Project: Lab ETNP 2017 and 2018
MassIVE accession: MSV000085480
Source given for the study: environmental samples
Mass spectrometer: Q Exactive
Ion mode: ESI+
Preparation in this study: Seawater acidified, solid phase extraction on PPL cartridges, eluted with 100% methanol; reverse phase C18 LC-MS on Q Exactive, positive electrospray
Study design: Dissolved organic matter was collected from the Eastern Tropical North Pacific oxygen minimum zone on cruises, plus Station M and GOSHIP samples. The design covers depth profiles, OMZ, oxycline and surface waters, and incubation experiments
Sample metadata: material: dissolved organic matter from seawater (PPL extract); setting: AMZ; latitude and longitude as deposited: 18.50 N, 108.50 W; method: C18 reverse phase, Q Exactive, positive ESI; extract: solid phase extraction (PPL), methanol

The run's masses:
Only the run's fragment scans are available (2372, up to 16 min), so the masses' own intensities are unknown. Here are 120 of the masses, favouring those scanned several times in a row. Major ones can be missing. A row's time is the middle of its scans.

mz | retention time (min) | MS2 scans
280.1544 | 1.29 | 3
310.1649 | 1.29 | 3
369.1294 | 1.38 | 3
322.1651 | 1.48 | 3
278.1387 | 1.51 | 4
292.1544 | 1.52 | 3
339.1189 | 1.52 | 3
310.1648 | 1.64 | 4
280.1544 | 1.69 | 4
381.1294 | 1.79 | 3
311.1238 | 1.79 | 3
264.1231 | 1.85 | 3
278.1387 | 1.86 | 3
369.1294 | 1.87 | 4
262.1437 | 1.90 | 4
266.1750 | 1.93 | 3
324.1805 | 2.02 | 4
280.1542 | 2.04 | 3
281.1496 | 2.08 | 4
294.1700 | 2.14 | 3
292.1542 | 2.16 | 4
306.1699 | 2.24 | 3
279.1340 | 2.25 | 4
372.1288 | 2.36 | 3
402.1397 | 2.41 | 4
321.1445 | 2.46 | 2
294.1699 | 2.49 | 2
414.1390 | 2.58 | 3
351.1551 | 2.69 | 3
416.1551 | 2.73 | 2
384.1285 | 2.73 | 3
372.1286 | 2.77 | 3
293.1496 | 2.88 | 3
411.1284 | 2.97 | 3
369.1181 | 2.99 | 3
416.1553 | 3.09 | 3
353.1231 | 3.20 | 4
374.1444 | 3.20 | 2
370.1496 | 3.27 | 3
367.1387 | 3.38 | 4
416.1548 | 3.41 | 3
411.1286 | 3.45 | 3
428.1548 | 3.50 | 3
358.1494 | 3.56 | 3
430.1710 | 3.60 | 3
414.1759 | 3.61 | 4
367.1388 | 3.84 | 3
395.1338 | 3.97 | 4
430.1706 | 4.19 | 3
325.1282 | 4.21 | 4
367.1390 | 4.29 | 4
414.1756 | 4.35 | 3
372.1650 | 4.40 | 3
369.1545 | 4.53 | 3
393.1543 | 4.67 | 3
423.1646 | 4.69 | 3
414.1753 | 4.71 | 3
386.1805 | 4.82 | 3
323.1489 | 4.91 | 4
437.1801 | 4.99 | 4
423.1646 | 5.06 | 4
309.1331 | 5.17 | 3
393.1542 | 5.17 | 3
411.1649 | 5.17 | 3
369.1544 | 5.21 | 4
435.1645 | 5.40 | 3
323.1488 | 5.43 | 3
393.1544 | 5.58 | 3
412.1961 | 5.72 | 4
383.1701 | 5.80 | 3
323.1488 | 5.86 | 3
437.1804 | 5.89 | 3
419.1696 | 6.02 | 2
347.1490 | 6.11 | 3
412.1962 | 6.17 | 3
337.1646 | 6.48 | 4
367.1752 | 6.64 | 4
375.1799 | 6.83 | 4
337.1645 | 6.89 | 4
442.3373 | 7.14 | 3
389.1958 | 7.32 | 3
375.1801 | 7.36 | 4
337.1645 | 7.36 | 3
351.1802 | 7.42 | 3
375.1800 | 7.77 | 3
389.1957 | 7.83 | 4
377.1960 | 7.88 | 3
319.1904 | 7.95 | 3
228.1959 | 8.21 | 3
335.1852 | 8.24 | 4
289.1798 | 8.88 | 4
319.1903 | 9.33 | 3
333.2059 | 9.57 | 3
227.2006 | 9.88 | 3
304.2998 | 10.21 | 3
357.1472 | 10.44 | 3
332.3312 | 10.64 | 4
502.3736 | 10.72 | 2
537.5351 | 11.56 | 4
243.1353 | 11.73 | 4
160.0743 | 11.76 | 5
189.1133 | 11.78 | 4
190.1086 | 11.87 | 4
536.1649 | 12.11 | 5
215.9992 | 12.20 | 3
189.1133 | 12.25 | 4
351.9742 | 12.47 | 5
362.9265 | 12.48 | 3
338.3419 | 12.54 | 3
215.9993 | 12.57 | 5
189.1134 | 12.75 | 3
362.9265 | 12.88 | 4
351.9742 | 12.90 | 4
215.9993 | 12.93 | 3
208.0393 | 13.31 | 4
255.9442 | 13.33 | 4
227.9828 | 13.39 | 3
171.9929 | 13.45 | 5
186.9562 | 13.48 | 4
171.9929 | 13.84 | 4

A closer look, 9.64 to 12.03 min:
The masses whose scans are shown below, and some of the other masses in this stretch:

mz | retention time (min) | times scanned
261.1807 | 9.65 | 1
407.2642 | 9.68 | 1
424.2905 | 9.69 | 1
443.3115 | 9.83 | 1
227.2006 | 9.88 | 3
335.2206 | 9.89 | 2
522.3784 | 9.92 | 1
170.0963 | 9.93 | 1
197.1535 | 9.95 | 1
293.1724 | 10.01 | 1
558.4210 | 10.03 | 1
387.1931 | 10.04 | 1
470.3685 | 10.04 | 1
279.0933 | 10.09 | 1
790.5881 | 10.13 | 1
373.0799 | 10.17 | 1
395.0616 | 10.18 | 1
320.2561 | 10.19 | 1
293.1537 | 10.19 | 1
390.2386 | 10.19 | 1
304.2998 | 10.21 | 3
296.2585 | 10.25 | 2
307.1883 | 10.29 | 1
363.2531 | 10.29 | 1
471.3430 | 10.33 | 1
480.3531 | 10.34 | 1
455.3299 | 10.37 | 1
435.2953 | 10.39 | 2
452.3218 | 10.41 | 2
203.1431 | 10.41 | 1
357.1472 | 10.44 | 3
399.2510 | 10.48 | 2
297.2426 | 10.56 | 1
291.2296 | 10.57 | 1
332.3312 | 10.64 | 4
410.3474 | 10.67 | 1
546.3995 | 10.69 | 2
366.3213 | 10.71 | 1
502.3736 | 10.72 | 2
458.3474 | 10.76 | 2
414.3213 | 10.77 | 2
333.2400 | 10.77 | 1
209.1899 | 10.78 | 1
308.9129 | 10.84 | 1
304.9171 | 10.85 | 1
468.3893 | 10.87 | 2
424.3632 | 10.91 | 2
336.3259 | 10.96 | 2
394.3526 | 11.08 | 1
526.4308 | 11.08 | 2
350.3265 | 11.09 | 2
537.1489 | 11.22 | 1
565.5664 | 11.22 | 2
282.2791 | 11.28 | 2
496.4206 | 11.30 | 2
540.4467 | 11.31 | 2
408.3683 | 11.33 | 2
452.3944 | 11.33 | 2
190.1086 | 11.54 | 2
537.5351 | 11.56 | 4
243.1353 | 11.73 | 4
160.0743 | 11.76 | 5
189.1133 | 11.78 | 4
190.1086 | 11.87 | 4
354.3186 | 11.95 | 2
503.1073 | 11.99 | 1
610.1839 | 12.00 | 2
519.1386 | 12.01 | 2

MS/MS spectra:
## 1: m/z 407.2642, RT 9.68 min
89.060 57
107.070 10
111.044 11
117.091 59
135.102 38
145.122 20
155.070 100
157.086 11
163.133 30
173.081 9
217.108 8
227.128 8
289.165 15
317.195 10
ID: [M+H]+ of C20H38O8; a weak lead is CCCCOCCOCCOC(=O)CCCCC(=O)OCCOCCOCC or something close to it.
Peak formulas, by exact mass: 89.060 = C4H9O2+; 107.070 = C4H11O3+; 111.044 = C6H7O2+; 117.091 = C6H13O2+; 135.102 = C6H15O3+; 145.122 = C8H17O2+; 155.070 = C8H11O3+; 157.086 = C8H13O3+; 163.133 = C8H19O3+; 173.081 = C8H13O4+; 217.108 = C10H17O5+ (C10H22O3 lost); 289.165 = C14H25O6+ (C6H14O2 lost); 317.195 = C16H29O6+ (C4H10O2 lost)
Structure candidates for C20H38O8 [M+H]+, most likely first: CCCCOCCOCCOC(=O)CCCCC(=O)OCCOCCOCC (37%); other (63%)

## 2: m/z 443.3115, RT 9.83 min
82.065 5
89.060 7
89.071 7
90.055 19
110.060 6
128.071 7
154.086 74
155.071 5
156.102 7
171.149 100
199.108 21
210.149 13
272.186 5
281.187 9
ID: Tentative composition C23H43N2O6+.
Peak formulas, by exact mass: 82.065 = C5H8N+; 89.071 = C3H9N2O+; 90.055 = C3H8NO2+; 110.060 = C6H8NO+; 128.071 = C6H10NO2+; 154.086 = C8H12NO2+; 155.071 = C8H11O3+; 156.102 = C8H14NO2+; 171.149 = C9H19N2O+; 199.108 = C9H15N2O3+; 210.149 = C12H20NO2+; 272.186 = C14H26NO4+ (C9H17NO2 lost); 281.187 = C15H25N2O3+ (C8H18O3 lost)

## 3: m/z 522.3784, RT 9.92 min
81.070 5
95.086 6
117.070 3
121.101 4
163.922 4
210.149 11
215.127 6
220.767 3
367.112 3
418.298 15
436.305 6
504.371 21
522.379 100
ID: Ion formula C30H52NO6+; adduct and structure open.

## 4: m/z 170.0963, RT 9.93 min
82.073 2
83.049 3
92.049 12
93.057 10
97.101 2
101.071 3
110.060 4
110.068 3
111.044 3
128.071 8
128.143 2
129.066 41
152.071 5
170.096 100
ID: Tentative composition C12H12N+.

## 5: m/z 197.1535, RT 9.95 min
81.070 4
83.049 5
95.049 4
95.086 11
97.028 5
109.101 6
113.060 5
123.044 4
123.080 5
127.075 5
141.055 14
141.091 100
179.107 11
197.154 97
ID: C12H21O2+; most likely C12H20O2 as [M+H]+. No structure assigned.
Peak formulas, by exact mass: 81.070 = C6H9+ (C6H12O2 lost); 83.049 = C5H7O+ (C7H14O lost); 95.086 = C7H11+ (C5H10O2 lost); 97.028 = C5H5O2+ (C7H16 lost); 109.101 = C8H13+ (C4H8O2 lost); 113.060 = C6H9O2+ (C6H12 lost); 123.080 = C8H11O+ (C4H10O lost); 127.075 = C7H11O2+ (C5H10 lost); 141.091 = C8H13O2+ (C4H8 lost); 197.154 = precursor

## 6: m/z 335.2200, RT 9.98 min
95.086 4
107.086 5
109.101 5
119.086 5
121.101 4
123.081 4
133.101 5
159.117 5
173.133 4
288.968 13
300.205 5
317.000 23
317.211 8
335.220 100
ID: Tentative composition C20H31O4+. This scan alone may not settle the call.
Peak formulas, by exact mass: 95.086 = C7H11+; 107.086 = C8H11+; 109.101 = C8H13+; 119.086 = C9H11+; 121.101 = C9H13+; 123.081 = C8H11O+; 133.101 = C10H13+; 159.117 = C12H15+ (C8H16O4 lost); 173.133 = C13H17+ (C7H14O4 lost); 317.211 = C20H29O3+ (H2O lost); 335.220 = precursor
Structure candidates for C20H30O4 [M+H]+, most likely first: COC(=O)C1(C)CCCC2(C)C3CCC4(O)CC3(CCC12)CC4=O (12%); COC(=O)C1(C)CCCC2(C)C1CCC13CC(CCC21)C(=O)C3O (8%); other (80%)

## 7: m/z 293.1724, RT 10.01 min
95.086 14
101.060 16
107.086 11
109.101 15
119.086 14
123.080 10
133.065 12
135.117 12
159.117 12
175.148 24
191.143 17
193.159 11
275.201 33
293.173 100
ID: C15H26NaO4+; most likely C15H26O4 as [M+Na]+. No structure assigned.
Peak formulas, by exact mass: 95.086 = C7H11+ (C8H15NaO4 lost); 101.060 = C5H9O2+ (C10H17NaO2 lost); 107.086 = C8H11+ (C7H15NaO4 lost); 109.101 = C8H13+ (C7H13NaO4 lost); 119.086 = C9H11+; 123.080 = C8H11O+ (C7H15NaO3 lost); 133.065 = C9H9O+; 135.117 = C10H15+ (C5H11NaO4 lost); 159.117 = C12H15+; 175.148 = C13H19+; 191.143 = C13H19O+; 193.159 = C13H21O+ (C2H5NaO3 lost); 293.173 = precursor

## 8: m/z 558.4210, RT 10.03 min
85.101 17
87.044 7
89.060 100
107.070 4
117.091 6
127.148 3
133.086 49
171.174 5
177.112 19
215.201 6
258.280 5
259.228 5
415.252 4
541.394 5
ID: [M+NH4]+ of C27H56O10; best candidate, uncertain: CCCCCCCCCOCCOCCOCCOCCOCCOCCOCCOCCOCCO. Class: Organooxygen compounds.
Peak formulas, by exact mass: 85.101 = C6H13+; 87.044 = C4H7O2+; 89.060 = C4H9O2+; 107.070 = C4H11O3+; 117.091 = C6H13O2+; 133.086 = C6H13O3+; 171.174 = C11H23O+; 177.112 = C8H17O4+; 215.201 = C13H27O2+; 258.280 = C16H36NO+; 259.228 = C15H31O3+; 541.394 = C27H57O10+ (NH3 lost)
Structure candidates for C27H56O10 [M+NH4]+, most likely first: CCCCCCCCCOCCOCCOCCOCCOCCOCCOCCOCCOCCO (70%); other (30%)

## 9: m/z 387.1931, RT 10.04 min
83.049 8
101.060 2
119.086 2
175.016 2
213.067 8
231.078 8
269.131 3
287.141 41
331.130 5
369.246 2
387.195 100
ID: Tentative composition C21H27N2O5+. This scan alone may not settle the call.

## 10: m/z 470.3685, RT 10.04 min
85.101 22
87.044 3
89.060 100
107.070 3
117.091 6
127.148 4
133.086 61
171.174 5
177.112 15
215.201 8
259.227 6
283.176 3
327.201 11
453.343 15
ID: [M+NH4]+ of C23H48O8; best candidate, uncertain: CCCCCCCCCOCCOCCOCCOCCOCCOCCOCCO. Class: Organooxygen compounds.
Peak formulas, by exact mass: 85.101 = C6H13+; 89.060 = C4H9O2+; 117.091 = C6H13O2+; 127.148 = C9H19+; 133.086 = C6H13O3+; 171.174 = C11H23O+; 177.112 = C8H17O4+; 215.201 = C13H27O2+; 327.201 = C14H31O8+ (C9H21N lost); 453.343 = C23H49O8+ (NH3 lost)
Structure candidates for C23H48O8 [M+NH4]+, most likely first: CCCCCCCCCOCCOCCOCCOCCOCCOCCOCCO (62%); other (38%)

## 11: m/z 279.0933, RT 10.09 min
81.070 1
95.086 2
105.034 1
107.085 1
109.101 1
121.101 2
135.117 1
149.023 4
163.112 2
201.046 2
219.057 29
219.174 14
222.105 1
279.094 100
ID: Ion formula C18H16OP+; adduct and structure open.

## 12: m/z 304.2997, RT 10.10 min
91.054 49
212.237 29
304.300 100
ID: Benzododecinium, CCCCCCCCCCCC[N+](C)(C)Cc1ccccc1 or a close isomer (C21H38N, [M]+). Class: Benzene and substituted derivatives.
Peak formulas, by exact mass: 91.054 = C7H7+; 212.237 = C14H30N+ (C7H8 lost); 304.300 = precursor

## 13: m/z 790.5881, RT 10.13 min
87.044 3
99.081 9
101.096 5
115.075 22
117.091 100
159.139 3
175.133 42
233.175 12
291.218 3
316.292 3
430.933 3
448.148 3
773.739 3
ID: [M+NH4]+ of C39H80O14, probably CC(O)COC(C)COC(C)COC(C)COC(C)COC(C)COC(C)COC(C)COC(C)COC(C)COC(C)COC(C)COC(C)CO. Class: Organooxygen compounds.
Peak formulas, by exact mass: 99.081 = C6H11O+; 101.096 = C6H13O+; 115.075 = C6H11O2+; 117.091 = C6H13O2+; 175.133 = C9H19O3+; 233.175 = C12H25O4+
Structure candidates for C39H80O14 [M+NH4]+, most likely first: CC(O)COC(C)COC(C)COC(C)COC(C)COC(C)COC(C)COC(C)COC(C)COC(C)COC(C)COC(C)COC(C)CO (76%); other (24%)

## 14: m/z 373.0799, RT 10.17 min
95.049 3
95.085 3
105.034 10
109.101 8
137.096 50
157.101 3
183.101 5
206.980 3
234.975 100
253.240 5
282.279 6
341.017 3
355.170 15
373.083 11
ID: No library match. Ranked ion formulas (unconfirmed): C15H18ClN2O7+ 0.32; C20H22BrO2+ 0.23. Low-mass fragments fit 137.096 C9H13O+, 109.101 C8H13+.

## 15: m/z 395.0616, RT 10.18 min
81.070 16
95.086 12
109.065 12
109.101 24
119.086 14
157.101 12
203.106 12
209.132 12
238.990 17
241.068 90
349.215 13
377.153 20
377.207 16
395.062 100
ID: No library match. Ranked ion formulas (unconfirmed): C18H19O6S2+ 0.36; C21H16ClN2O2S+ 0.21. Low-mass fragments fit 157.101 C12H13+, 119.086 C9H11+, 109.101 C8H13+, 109.065 C7H9O+, 95.086 C7H11+, 81.070 C6H9+.

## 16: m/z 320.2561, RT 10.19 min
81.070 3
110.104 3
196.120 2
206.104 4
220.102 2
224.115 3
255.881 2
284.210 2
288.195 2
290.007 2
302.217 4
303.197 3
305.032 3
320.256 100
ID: Tentative composition C18H35NNaO2+. This ion alone may not settle the call.

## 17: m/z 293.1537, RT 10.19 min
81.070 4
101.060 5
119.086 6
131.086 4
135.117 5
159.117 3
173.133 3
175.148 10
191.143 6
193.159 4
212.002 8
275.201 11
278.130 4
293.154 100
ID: Tentative composition C20H21O2+.
Peak formulas, by exact mass: 81.070 = C6H9+; 101.060 = C5H9O2+ (C15H12 lost); 119.086 = C9H11+ (C11H10O2 lost); 131.086 = C10H11+ (C10H10O2 lost); 135.117 = C10H15+ (C10H6O2 lost); 159.117 = C12H15+ (C8H6O2 lost); 173.133 = C13H17+ (C7H4O2 lost); 278.130 = C19H18O2+•; 293.154 = precursor

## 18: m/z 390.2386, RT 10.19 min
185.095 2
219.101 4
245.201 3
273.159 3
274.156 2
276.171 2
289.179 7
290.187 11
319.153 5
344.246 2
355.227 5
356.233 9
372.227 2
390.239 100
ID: Tentative composition C21H32N3O4+.
Peak formulas, by exact mass: 185.095 = C11H11N3+•; 219.101 = C11H13N3O2+•; 245.201 = C16H25N2+ (C5H7NO4 lost); 273.159 = C16H21N2O2+ (C5H11NO2 lost); 274.156 = C15H20N3O2+ (C6H12O2 lost); 276.171 = C15H22N3O2+ (C6H10O2 lost); 289.179 = C16H23N3O2+•; 290.187 = C16H24N3O2+ (C5H8O2 lost); 319.153 = C16H21N3O4+•; 355.227 = C21H29N3O2+•; 372.227 = C21H30N3O3+ (H2O lost); 390.239 = precursor

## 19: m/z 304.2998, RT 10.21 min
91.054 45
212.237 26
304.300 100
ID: Benzododecinium, CCCCCCCCCCCC[N+](C)(C)Cc1ccccc1 or a close isomer (C21H38N, [M]+). Class: Benzene and substituted derivatives.
Peak formulas, by exact mass: 91.054 = C7H7+; 212.237 = C14H30N+ (C7H8 lost); 304.300 = precursor

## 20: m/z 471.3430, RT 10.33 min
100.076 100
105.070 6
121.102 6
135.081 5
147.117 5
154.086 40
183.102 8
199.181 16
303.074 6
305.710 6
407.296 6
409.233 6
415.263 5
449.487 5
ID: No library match. Ranked ion formulas (unconfirmed): C25H47N2O6+ 0.69. Assuming C25H47N2O6+: assigned ions: 199.181 C11H23N2O+, 183.102 C10H15O3+, 154.086 C8H12NO2+, 147.117 C11H15+, 135.081 C9H11O+, 121.102 C9H13+, 105.070 C8H9+, 100.076 C5H10NO+.

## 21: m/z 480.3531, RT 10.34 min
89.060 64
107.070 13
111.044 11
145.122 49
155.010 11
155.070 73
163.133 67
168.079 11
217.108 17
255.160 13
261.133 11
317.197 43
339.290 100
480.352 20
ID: Tentative composition C24H50NO8+.
Peak formulas, by exact mass: 89.060 = C4H9O2+; 107.070 = C4H11O3+; 111.044 = C6H7O2+; 145.122 = C8H17O2+; 155.070 = C8H11O3+; 163.133 = C8H19O3+; 168.079 = C9H12O3+•; 217.108 = C10H17O5+; 255.160 = C14H23O4+; 261.133 = C12H21O6+; 339.290 = C21H39O3+; 480.352 = precursor

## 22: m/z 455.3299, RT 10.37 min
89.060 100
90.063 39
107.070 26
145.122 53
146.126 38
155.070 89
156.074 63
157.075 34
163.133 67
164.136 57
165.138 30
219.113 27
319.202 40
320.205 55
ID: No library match. No formula scored well. Low-mass fragments fit 165.138 C10H17N2+, 163.133 C8H19O3+, 155.070 C8H11O3+, 145.122 C8H17O2+, 107.070 C4H11O3+, 89.060 C4H9O2+. Possible markers: 89.060 (polyethylene glycol unit).

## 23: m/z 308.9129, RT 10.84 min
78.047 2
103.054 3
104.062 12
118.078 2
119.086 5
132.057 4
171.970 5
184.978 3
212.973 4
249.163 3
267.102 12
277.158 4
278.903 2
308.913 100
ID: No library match. No formula scored well. Precursor loses CH2O to 278.903. Low-mass fragments fit 103.054 C8H7+.

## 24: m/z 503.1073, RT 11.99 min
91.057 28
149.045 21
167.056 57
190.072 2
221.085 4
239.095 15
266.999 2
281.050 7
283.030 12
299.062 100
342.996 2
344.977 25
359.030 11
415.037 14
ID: Likely siloxane background ion.

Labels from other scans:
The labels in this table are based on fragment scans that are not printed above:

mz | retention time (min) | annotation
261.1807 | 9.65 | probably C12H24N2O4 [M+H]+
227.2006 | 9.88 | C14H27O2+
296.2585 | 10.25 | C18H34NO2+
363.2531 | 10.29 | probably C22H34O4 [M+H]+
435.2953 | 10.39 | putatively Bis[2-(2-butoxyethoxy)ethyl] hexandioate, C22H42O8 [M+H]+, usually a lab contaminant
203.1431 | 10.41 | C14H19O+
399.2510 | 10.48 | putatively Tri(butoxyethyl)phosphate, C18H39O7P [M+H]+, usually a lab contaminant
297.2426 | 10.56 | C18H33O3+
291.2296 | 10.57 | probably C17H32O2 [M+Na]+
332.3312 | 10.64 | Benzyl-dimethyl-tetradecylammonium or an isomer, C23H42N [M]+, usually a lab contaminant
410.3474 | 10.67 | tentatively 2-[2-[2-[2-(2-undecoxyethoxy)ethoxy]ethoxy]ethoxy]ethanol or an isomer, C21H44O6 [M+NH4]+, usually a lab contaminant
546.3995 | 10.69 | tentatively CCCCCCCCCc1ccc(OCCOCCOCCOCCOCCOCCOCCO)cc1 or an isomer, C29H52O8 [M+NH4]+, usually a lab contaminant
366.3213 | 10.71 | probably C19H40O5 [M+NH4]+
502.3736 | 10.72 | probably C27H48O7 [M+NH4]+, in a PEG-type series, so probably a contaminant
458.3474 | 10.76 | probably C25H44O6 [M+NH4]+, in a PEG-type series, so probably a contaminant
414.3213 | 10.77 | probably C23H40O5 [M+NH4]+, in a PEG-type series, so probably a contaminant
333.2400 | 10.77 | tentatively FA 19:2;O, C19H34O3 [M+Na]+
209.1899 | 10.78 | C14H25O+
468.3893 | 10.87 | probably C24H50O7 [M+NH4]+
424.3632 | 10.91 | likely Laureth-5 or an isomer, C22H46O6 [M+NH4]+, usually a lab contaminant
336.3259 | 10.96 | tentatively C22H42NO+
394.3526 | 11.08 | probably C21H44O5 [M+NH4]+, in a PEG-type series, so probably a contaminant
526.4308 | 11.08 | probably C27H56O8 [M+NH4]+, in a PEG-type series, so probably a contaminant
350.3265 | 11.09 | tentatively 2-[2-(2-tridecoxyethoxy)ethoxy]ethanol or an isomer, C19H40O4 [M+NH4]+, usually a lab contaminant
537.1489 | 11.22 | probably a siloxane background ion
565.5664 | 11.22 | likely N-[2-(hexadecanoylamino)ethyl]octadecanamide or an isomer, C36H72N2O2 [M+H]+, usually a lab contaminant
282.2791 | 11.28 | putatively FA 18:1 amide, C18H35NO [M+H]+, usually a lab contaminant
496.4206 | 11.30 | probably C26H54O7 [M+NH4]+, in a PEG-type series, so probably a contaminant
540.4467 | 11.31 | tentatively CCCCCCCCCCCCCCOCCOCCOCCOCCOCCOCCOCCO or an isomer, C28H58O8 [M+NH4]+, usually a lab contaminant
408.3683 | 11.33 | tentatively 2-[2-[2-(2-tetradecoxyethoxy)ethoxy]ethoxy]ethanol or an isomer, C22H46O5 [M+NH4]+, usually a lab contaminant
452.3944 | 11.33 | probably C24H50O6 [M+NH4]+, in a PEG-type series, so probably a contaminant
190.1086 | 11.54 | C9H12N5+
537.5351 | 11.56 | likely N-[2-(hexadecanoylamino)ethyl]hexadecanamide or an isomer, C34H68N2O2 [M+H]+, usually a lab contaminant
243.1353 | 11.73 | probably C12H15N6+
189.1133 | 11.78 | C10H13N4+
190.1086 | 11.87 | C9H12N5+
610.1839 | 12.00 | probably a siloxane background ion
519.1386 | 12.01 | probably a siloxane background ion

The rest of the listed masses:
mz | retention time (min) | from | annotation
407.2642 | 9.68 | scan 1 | tentatively CCCCOCCOCCOC(=O)CCCCC(=O)OCCOCCOCC or an isomer, C20H38O8 [M+H]+, usually a lab contaminant
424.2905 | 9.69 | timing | probably [M+NH4]+ of the molecule that gives 407.2642 (tentatively CCCCOCCOCCOC(=O)CCCCC(=O)OCCOCCOCC or an isomer), usually a lab contaminant
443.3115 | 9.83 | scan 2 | tentatively C23H43N2O6+
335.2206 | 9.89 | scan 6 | tentatively C20H31O4+
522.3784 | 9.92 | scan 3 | probably C30H52NO6+
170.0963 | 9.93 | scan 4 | tentatively C12H12N+
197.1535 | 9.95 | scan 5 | probably C12H20O2 [M+H]+
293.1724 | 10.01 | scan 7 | probably C15H26O4 [M+Na]+
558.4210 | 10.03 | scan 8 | tentatively CCCCCCCCCOCCOCCOCCOCCOCCOCCOCCOCCOCCO, C27H56O10 [M+NH4]+, usually a lab contaminant
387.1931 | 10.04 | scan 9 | tentatively C21H27N2O5+
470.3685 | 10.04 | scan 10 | tentatively CCCCCCCCCOCCOCCOCCOCCOCCOCCOCCO, C23H48O8 [M+NH4]+, usually a lab contaminant
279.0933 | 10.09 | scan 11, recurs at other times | probably C18H16OP+ (perhaps background, or a peak's tail)
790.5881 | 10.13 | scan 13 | likely CC(O)COC(C)COC(C)COC(C)COC(C)COC(C)COC(C)COC(C)COC(C)COC(C)COC(C)COC(C)COC(C)CO, C39H80O14 [M+NH4]+, usually a lab contaminant
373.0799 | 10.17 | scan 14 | not assigned
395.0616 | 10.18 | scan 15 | not assigned
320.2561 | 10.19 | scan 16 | tentatively C18H35NNaO2+
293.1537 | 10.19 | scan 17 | tentatively C20H21O2+
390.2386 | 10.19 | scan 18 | tentatively C21H32N3O4+
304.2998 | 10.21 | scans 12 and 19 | Benzododecinium or an isomer, C21H38N [M]+, usually a lab contaminant
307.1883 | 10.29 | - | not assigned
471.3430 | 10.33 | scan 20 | not assigned
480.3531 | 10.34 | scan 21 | tentatively C24H50NO8+
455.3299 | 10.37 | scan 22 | not assigned
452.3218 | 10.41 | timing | probably [M+NH4]+ of the molecule that gives 435.2953 (putatively Bis[2-(2-butoxyethoxy)ethyl] hexandioate), usually a lab contaminant
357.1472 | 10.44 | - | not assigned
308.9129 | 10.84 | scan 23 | not assigned
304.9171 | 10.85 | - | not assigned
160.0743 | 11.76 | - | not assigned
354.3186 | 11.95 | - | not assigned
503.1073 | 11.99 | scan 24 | probably a siloxane background ion

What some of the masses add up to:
- At 9.68 min, 2 masses probably come from one molecule, tentatively CCCCOCCOCCOC(=O)CCCCC(=O)OCCOCCOCC or an isomer (C20H38O8), usually a lab contaminant: 407.2642 [M+H]+ and 424.2905 [M+NH4]+.
- At 10.39 min, 2 masses probably come from one molecule, putatively Bis[2-(2-butoxyethoxy)ethyl] hexandioate (C22H42O8), usually a lab contaminant: 435.2953 [M+H]+ and 452.3218 [M+NH4]+.